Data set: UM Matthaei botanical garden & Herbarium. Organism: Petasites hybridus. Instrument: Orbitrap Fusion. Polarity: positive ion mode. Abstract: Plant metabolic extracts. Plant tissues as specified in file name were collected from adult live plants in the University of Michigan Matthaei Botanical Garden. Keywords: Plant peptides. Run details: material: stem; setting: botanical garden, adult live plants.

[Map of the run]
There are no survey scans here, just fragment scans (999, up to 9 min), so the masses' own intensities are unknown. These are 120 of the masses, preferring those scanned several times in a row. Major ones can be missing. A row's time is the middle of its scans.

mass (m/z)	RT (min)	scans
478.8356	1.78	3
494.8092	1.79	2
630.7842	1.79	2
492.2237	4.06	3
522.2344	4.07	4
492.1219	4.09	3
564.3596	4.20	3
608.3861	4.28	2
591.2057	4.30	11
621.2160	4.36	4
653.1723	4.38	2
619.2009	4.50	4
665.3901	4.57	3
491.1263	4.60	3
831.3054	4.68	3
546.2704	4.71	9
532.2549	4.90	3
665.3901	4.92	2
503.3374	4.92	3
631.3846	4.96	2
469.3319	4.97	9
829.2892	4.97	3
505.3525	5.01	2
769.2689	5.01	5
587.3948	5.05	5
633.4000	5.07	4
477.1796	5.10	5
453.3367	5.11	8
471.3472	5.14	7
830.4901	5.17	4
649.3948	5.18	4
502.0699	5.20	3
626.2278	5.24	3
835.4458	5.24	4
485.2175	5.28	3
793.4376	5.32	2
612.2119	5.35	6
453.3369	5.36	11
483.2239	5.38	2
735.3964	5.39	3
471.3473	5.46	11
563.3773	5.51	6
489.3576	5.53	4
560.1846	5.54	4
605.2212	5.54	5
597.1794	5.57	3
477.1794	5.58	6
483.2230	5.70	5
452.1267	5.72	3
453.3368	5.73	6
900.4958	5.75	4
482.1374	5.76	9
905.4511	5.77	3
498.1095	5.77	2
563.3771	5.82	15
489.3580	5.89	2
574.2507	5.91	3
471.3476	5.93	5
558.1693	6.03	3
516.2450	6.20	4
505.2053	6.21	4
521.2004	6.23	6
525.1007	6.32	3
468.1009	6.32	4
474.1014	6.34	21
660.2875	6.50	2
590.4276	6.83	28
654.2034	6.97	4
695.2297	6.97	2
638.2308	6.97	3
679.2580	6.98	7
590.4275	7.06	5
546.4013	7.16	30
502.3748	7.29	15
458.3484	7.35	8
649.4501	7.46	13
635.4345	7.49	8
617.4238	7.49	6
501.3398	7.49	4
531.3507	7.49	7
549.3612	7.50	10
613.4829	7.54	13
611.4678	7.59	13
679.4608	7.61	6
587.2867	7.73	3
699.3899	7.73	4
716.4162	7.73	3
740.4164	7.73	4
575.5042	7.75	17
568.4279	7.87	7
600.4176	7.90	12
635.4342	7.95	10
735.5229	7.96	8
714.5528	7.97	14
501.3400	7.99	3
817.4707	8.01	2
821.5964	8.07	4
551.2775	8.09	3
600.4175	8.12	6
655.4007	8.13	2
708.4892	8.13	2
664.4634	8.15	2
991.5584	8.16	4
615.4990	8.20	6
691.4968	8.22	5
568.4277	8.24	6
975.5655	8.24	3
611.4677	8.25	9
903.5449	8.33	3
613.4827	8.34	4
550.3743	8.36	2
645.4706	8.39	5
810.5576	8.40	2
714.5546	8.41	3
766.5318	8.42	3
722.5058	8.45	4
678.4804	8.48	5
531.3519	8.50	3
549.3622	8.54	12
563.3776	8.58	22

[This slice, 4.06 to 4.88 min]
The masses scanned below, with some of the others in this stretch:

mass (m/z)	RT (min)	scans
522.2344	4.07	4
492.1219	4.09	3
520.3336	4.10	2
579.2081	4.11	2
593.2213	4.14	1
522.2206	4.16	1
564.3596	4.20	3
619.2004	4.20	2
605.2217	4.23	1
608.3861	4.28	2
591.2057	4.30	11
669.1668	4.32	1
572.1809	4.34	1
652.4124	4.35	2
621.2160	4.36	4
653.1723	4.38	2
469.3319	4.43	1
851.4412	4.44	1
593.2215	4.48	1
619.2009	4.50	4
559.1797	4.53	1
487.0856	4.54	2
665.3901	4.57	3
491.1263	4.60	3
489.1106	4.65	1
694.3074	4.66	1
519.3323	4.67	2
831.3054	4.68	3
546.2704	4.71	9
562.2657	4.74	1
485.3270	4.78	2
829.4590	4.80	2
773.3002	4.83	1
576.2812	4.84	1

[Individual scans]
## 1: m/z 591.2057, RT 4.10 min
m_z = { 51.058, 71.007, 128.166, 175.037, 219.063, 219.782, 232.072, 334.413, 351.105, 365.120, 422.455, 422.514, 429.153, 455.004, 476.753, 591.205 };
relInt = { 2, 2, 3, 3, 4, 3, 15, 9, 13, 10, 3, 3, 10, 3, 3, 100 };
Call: Precursor loses C6H10O5 to 429.153. Fragments: 365.120 C16H22NaO8+, 351.105 C15H20NaO8+, 219.063 C10H12NaO4+. [M+Na]+ of C27H36O13; a weak lead is Citrusin B, COc1cc(C(O)C(CO)Oc2c(OC)cc(C=CCO)cc2OC)ccc1OC1OC(CO)C(O)C(O)C1O or something close to it. Class: Lignan glycosides.

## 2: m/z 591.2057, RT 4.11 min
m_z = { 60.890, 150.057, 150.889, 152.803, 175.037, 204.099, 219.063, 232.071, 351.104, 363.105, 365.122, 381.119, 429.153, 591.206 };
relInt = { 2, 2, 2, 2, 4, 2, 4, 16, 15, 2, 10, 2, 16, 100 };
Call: Precursor loses C6H10O5 to 429.153. [M+Na]+ of C27H36O13; a weak lead is Citrusin B, COc1cc(C(O)C(CO)Oc2c(OC)cc(C=CCO)cc2OC)ccc1OC1OC(CO)C(O)C(O)C1O or something close to it.

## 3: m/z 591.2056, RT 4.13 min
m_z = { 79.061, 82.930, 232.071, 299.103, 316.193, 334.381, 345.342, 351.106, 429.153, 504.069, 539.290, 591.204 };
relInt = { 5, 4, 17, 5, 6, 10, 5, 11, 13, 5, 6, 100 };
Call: Precursor loses C6H10O5 to 429.153. Best ion formula, uncertain: C27H36NaO13+.

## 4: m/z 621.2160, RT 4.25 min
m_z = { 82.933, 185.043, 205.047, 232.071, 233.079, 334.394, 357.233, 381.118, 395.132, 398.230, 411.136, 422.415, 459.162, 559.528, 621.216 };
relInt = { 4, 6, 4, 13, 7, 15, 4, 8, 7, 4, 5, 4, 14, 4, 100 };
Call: Precursor loses C6H10O5 to 459.162. Assigned product ions: 459.162 C22H28NaO9+, 395.132 C17H24NaO9+, 233.079 C11H14NaO4+, 185.043 C6H10NaO5+. Ion formula C28H38NaO14+; adduct and structure open.
Ranked candidates for C28H38O14 [M+Na]+:
COc1cc(C=CCO)cc(OC)c1OC(CO)C(O)c1cc(OC)c(OC2OC(CO)C(O)C(O)C2O)c(OC)c1 (0.16)
not listed (0.84)

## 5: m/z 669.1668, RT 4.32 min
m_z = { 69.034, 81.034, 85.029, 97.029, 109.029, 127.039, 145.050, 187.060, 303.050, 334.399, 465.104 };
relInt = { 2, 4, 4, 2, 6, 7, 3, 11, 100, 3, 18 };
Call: Peaks explained: 465.104 C21H21O12+, 303.050 C15H11O7+, 187.060 C8H11O5+, 127.039 C6H7O3+. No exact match. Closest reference: Linocinamarin, O=c1c(OC2OC(CO)C(O)C(O)C2O)c(-c2ccc(O)cc2)oc2c(OC3OC(CO)C(O)C(O)C3O)c(O)cc(O)c12 ([M+H]+ 627.1556), shifted by +42.0106 (+C2H2O). Formula C29H32O18, [M+H]+. Treat the relationship as a lead only.

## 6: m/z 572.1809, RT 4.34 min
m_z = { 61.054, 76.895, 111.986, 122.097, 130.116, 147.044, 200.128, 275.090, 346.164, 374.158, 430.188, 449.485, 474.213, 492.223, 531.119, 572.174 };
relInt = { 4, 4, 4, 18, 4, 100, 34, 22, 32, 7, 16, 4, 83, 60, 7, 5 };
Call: Precursor loses SO3 to 492.223. Fragments with one fitting formula: 122.097 C8H12N+. Tentative formulas, best first: C25H36NO10P2+ 0.09.

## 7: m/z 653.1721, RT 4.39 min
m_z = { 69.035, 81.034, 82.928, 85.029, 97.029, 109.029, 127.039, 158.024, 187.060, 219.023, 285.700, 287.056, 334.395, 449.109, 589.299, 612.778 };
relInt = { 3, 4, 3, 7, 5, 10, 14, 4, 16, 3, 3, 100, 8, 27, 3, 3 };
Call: Assigned product ions: 449.109 C21H21O11+, 287.056 C15H11O6+. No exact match. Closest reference: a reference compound, O=c1c(OC2OC(CO)C(O)C(O)C2O)c(-c2ccc(O)cc2)oc2cc(OC3OC(CO)C(O)C(O)C3O)cc(O)c12 ([M+H]+ 611.1607), shifted by +42.0106 (+C2H2O). So [M+H]+ of C29H32O17. The formula is firmer than the structure.

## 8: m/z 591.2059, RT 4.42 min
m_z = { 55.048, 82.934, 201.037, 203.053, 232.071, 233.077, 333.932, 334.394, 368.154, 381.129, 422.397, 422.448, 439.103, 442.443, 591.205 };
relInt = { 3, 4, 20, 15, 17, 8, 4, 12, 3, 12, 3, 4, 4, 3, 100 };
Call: Ion formula C27H36NaO13+; adduct and structure open. A better scan would help confirm this.

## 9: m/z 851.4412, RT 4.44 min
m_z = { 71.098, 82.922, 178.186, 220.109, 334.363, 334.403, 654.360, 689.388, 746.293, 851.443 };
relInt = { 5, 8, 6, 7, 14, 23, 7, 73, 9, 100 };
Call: Precursor loses C6H10O5 to 689.388. Best ion formula, uncertain: C42H68NaO16+.

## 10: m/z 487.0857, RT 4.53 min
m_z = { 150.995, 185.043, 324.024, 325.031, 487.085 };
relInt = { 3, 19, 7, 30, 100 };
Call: Precursor loses C6H10O5 to 325.031. Assigned ions: 325.031 C15H10NaO7+, 185.043 C6H10NaO5+. [M+Na]+ of C21H20O12; a weak lead is Hyperoside, O=c1c(OC2OC(CO)C(O)C(O)C2O)c(-c2ccc(O)c(O)c2)oc2cc(O)cc(O)c12 or something close to it. Class: Flavonoids.

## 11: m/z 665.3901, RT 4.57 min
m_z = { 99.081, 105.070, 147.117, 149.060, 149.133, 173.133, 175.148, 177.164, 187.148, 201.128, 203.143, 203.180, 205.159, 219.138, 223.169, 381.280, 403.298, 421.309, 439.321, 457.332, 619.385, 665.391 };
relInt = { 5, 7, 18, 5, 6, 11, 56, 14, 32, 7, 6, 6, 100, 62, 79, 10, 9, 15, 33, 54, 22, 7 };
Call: Assigned ions: 223.169 C14H23O2+, 219.138 C14H19O2+, 205.159 C14H21O+, 175.148 C13H19+. Likely formula C36H56O11 ([M+H]+, ion C36H57O11+).

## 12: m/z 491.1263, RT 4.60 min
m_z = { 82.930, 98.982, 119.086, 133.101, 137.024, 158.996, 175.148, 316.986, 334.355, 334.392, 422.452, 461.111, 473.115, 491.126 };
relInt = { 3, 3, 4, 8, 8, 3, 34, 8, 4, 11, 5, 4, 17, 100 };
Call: Precursor loses H2O to 473.115. Fragments with one fitting formula: 133.101 C10H13+, 119.086 C9H11+.

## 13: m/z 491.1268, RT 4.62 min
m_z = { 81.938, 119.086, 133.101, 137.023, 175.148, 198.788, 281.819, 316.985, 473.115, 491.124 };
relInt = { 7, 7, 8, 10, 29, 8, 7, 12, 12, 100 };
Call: Precursor loses H2O to 473.115. Fragments with one fitting formula: 133.101 C10H13+, 119.086 C9H11+. Tentative formulas, best first: C16H27O17+ 0.38; C27H24O7P+ 0.12.

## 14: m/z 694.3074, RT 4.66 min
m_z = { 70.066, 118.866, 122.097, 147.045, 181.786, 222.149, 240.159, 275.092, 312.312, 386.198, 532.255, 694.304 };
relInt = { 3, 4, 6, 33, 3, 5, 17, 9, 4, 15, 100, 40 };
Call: Precursor loses C6H10O5 to 532.255. Assigned product ions: 532.255 C28H38NO9+, 386.198 C22H28NO5+, 240.159 C13H22NO3+, 147.045 C9H7O2+. Best ion formula, uncertain: C34H48NO14+.

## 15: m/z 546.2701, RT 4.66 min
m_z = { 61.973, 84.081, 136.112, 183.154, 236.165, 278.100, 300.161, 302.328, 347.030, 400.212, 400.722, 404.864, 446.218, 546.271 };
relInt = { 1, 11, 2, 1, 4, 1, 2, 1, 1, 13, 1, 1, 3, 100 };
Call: Precursor loses C6H10O4 to 400.212. Best ion formula, uncertain: C29H40NO9+.

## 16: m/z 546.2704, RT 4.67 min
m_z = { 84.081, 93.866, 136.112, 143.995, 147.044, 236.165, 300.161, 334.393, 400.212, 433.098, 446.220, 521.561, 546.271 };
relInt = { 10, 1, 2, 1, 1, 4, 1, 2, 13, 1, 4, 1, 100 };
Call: Precursor loses C6H10O4 to 400.212. Fragment formulas: 400.212 C23H30NO5+, 236.165 C14H22NO2+, 84.081 C5H10N+. Best ion formula, uncertain: C29H40NO9+.

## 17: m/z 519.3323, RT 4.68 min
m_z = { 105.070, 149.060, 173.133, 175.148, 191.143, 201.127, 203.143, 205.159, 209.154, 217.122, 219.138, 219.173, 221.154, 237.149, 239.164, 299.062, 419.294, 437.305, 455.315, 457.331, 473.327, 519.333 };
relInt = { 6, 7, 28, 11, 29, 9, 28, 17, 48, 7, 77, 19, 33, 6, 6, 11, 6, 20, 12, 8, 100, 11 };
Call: Precursor loses CH2O2 to 473.327. Assigned product ions: 473.327 C29H45O5+, 221.154 C14H21O2+, 219.138 C14H19O2+, 209.154 C13H21O2+, 203.143 C14H19O+, 191.143 C13H19O+. [M+H]+ of C30H46O7; a weak lead is CC1(C)CCC2(C(=O)O)CCC3(C)C(=CCC4C5(C)CC(O)C(O)C(C)(C(=O)O)C5CCC43C)C2C1O or something close to it.

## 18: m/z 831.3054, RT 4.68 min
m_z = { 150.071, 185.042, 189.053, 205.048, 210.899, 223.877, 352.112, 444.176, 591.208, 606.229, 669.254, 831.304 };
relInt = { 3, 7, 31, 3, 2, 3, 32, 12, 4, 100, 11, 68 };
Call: Precursor loses C6H10O5 to 669.254. Likely formula C39H52O18 ([M+Na]+, ion C39H52NaO18+). Class: Lignan glycosides. A better scan would help confirm this.

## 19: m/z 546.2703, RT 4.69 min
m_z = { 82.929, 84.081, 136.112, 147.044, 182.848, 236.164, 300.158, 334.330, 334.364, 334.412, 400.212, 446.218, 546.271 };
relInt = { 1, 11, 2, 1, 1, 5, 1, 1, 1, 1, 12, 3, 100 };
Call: Precursor loses C6H10O4 to 400.212. Fragment formulas: 400.212 C23H30NO5+, 84.081 C5H10N+. Best ion formula, uncertain: C29H40NO9+.

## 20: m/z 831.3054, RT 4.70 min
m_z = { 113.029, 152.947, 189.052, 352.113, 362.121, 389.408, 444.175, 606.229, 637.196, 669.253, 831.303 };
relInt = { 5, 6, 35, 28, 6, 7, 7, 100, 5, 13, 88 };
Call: Precursor loses C6H10O5 to 669.253. Likely formula C39H52O18 ([M+Na]+, ion C39H52NaO18+). Class: Lignan glycosides. A better scan would help confirm this.

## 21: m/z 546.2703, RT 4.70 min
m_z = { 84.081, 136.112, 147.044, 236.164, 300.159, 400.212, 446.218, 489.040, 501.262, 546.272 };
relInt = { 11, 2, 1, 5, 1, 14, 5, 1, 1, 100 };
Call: Precursor loses C6H10O4 to 400.212. Peaks explained: 400.212 C23H30NO5+, 84.081 C5H10N+. Best ion formula, uncertain: C29H40NO9+.

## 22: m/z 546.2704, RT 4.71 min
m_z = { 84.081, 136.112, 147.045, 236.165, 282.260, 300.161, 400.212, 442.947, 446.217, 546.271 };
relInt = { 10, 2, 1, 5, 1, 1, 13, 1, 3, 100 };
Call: Precursor loses C6H10O4 to 400.212. Best ion formula, uncertain: C29H40NO9+.

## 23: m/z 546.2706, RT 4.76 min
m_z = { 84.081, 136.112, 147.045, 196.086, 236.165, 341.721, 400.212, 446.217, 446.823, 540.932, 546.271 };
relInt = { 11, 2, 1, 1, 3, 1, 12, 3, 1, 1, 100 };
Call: Precursor loses C6H10O4 to 400.212. Assigned product ions: 400.212 C23H30NO5+, 84.081 C5H10N+. Best ion formula, uncertain: C29H40NO9+.

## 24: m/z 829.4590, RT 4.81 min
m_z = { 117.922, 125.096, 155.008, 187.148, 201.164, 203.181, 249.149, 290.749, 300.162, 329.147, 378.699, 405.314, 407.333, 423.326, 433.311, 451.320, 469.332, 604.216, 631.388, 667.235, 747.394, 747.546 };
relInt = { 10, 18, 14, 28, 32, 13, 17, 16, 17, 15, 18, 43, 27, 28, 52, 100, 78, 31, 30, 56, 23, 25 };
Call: Fragments: 469.332 C30H45O4+, 451.320 C30H43O3+, 433.311 C30H41O2+, 405.314 C29H41O+. Likely formula C42H68O16 ([M+H]+, ion C42H69O16+).
Ranked candidates for C42H68O16 [M+H]+:
CC1(C)CCC2(C(=O)OC3OC(CO)C(O)C(O)C3O)CCC3(C)C(=CCC4C5(C)CC(O)C(OC6OC(CO)C(O)C(O)C6O)C(C)(CO)C5CCC43C)C2C1O (0.16)
CC1CCC2(C(=O)OC3OC(CO)C(O)C(O)C3O)CCC3(C)C(=CCC4C5(C)CC(O)C(OC6OC(CO)C(O)C(O)C6O)C(C)(CO)C5CCC43C)C2C1(C)O (0.07)
not listed (0.77)

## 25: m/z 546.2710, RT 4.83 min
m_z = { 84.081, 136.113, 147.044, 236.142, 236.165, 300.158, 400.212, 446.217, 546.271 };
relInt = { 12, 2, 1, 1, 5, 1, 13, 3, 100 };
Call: Precursor loses C6H10O4 to 400.212. Fragments: 446.217 C24H32NO7+, 400.212 C23H30NO5+, 300.158 C18H22NO3+, 236.165 C14H22NO2+, 136.113 C9H14N+, 84.081 C5H10N+. Best ion formula, uncertain: C29H40NO9+.

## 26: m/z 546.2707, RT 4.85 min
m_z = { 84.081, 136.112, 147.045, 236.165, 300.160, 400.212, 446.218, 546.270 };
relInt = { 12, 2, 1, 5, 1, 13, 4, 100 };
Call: Precursor loses C6H10O4 to 400.212. Assigned product ions: 446.218 C24H32NO7+, 400.212 C23H30NO5+, 236.165 C14H22NO2+, 84.081 C5H10N+. Best ion formula, uncertain: C29H40NO9+.

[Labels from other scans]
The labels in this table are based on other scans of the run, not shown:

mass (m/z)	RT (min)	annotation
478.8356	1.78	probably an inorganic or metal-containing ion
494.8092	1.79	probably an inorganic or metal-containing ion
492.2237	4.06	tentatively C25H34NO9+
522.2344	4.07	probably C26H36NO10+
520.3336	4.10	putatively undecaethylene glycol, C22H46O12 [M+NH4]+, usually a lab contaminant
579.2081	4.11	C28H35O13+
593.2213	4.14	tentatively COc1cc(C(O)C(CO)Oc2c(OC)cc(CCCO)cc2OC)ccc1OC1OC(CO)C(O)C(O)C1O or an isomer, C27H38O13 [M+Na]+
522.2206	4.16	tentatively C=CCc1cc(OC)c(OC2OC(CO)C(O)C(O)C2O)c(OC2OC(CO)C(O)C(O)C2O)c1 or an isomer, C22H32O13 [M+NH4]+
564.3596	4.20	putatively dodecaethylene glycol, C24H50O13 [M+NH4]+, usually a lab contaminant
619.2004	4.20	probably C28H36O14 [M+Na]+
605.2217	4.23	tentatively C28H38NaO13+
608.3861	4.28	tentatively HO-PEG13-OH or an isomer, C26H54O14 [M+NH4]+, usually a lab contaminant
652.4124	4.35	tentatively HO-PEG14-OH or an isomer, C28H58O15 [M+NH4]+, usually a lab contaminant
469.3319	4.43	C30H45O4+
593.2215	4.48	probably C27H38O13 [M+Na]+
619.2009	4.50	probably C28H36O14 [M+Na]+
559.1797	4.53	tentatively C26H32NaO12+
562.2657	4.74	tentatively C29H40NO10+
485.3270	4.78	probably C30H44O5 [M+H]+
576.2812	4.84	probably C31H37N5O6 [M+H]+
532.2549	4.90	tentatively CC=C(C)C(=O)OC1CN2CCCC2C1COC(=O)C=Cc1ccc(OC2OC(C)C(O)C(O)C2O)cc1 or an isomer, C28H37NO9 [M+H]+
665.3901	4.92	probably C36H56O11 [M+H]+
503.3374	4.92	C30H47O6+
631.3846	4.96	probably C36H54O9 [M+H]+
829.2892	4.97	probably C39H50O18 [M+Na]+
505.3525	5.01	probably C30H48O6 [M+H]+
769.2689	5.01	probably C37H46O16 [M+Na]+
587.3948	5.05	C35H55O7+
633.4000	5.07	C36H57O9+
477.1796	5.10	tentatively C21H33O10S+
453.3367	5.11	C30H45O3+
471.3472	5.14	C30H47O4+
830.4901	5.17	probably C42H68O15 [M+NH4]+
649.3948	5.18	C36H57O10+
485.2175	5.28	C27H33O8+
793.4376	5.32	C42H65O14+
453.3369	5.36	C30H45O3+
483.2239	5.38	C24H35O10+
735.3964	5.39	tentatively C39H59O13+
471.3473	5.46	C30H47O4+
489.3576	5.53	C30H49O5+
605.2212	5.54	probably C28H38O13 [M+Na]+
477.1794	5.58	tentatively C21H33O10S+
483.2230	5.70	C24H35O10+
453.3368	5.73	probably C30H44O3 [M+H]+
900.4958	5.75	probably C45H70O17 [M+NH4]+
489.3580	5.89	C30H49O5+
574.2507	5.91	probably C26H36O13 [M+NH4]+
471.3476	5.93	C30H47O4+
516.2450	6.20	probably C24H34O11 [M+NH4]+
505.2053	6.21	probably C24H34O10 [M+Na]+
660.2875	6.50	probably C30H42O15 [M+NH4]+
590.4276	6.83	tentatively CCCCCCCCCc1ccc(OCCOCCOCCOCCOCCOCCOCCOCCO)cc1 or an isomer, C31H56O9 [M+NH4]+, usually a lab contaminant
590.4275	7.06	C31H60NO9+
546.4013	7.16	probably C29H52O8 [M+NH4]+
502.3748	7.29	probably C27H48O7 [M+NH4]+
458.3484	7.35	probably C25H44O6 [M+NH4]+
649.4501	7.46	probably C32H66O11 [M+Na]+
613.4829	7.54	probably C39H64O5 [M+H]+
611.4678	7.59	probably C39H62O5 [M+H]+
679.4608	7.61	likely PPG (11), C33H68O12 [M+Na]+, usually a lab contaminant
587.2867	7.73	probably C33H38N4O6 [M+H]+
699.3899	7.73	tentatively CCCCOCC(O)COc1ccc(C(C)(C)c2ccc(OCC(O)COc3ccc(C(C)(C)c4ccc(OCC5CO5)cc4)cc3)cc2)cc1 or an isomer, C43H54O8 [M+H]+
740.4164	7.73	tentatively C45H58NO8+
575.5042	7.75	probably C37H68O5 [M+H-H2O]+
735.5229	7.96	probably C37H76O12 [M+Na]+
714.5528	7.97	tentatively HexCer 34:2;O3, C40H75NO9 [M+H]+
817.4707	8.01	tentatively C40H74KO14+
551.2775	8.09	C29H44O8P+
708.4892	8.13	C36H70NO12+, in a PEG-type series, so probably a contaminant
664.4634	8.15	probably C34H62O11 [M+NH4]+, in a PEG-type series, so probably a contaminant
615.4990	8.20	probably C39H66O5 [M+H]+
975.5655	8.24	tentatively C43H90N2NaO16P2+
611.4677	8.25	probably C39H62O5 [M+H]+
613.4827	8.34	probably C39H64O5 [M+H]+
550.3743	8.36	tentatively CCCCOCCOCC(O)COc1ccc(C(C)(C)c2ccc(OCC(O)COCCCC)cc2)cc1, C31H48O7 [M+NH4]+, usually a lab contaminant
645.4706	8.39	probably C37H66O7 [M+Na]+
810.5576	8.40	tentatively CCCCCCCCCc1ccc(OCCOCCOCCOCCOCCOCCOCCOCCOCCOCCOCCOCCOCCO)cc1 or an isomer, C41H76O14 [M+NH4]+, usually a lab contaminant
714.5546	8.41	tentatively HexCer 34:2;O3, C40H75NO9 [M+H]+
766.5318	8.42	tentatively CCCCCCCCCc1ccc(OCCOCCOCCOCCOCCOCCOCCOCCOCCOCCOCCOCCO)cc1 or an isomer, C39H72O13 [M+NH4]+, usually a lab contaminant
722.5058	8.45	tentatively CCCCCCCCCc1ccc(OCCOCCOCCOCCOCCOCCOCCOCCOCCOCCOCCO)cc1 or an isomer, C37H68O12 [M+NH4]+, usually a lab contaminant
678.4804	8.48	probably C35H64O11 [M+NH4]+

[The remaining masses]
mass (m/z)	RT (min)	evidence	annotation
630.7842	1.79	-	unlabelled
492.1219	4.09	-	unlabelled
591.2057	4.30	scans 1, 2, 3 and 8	tentatively Citrusin B or an isomer, C27H36O13 [M+Na]+
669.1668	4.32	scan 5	probably C29H32O18 [M+H]+
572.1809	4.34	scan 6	unlabelled
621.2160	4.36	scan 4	C28H38NaO14+
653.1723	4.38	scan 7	probably C29H32O17 [M+H]+
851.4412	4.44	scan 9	tentatively C42H68NaO16+
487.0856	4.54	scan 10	tentatively Hyperoside or an isomer, C21H20O12 [M+Na]+
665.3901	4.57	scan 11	probably C36H56O11 [M+H]+
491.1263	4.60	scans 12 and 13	unlabelled
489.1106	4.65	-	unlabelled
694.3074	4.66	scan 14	tentatively C34H48NO14+
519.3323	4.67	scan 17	tentatively CC1(C)CCC2(C(=O)O)CCC3(C)C(=CCC4C5(C)CC(O)C(O)C(C)(C(=O)O)C5CCC43C)C2C1O or an isomer, C30H46O7 [M+H]+
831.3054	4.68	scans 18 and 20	probably C39H52O18 [M+Na]+
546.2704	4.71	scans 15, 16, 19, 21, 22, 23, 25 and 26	tentatively C29H40NO9+
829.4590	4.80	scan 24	probably C42H68O16 [M+H]+
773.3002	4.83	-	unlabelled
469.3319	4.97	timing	probably [M+H-2H2O]+ of the molecule that gives 505.3525 (C30H48O6)
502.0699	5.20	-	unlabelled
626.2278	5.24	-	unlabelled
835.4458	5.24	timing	probably [M+Na]+ of the molecule that gives 830.4901 (C42H68O15)
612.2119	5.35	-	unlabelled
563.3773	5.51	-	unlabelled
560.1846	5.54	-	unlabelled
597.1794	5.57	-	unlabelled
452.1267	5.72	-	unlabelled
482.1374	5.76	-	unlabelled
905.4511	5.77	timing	probably [M+Na]+ of the molecule that gives 900.4958 (C45H70O17)
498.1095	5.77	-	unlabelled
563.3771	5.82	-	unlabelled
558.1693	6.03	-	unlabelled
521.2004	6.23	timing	probably [M+Na]+ of the molecule that gives 516.2450 (C24H34O11)
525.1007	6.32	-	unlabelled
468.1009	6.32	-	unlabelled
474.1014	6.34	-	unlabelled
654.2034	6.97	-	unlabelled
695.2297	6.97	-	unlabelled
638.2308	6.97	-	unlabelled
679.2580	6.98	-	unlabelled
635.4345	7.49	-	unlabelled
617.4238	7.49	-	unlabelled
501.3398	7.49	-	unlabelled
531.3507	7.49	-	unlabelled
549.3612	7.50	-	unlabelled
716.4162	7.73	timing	probably [M+NH4]+ of the molecule that gives 699.3899 (C43H54O8)
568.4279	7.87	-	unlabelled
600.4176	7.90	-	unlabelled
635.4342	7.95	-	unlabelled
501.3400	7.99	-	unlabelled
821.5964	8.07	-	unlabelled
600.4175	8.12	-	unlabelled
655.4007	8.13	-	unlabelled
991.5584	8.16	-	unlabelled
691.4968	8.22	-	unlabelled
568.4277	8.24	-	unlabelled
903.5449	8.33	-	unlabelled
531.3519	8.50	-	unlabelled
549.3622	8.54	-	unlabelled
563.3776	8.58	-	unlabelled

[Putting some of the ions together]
- At 5.01 min, 2 masses probably come from one molecule, C30H48O6: 505.3525 [M+H]+ and 469.3319 [M+H-2H2O]+.
- At 5.17 min, 2 masses probably come from one molecule, C42H68O15: 830.4901 [M+NH4]+ and 835.4458 [M+Na]+.
- At 5.75 min, 2 masses probably come from one molecule, C45H70O17: 900.4958 [M+NH4]+ and 905.4511 [M+Na]+.
- At 6.20 min, 2 masses probably come from one molecule, C24H34O11: 516.2450 [M+NH4]+ and 521.2004 [M+Na]+.
- At 7.73 min, 2 masses probably come from one molecule, tentatively CCCCOCC(O)COc1ccc(C(C)(C)c2ccc(OCC(O)COc3ccc(C(C)(C)c4ccc(OCC5CO5)cc4)cc3)cc2)cc1 or an isomer (C43H54O8): 699.3899 [M+H]+ and 716.4162 [M+NH4]+.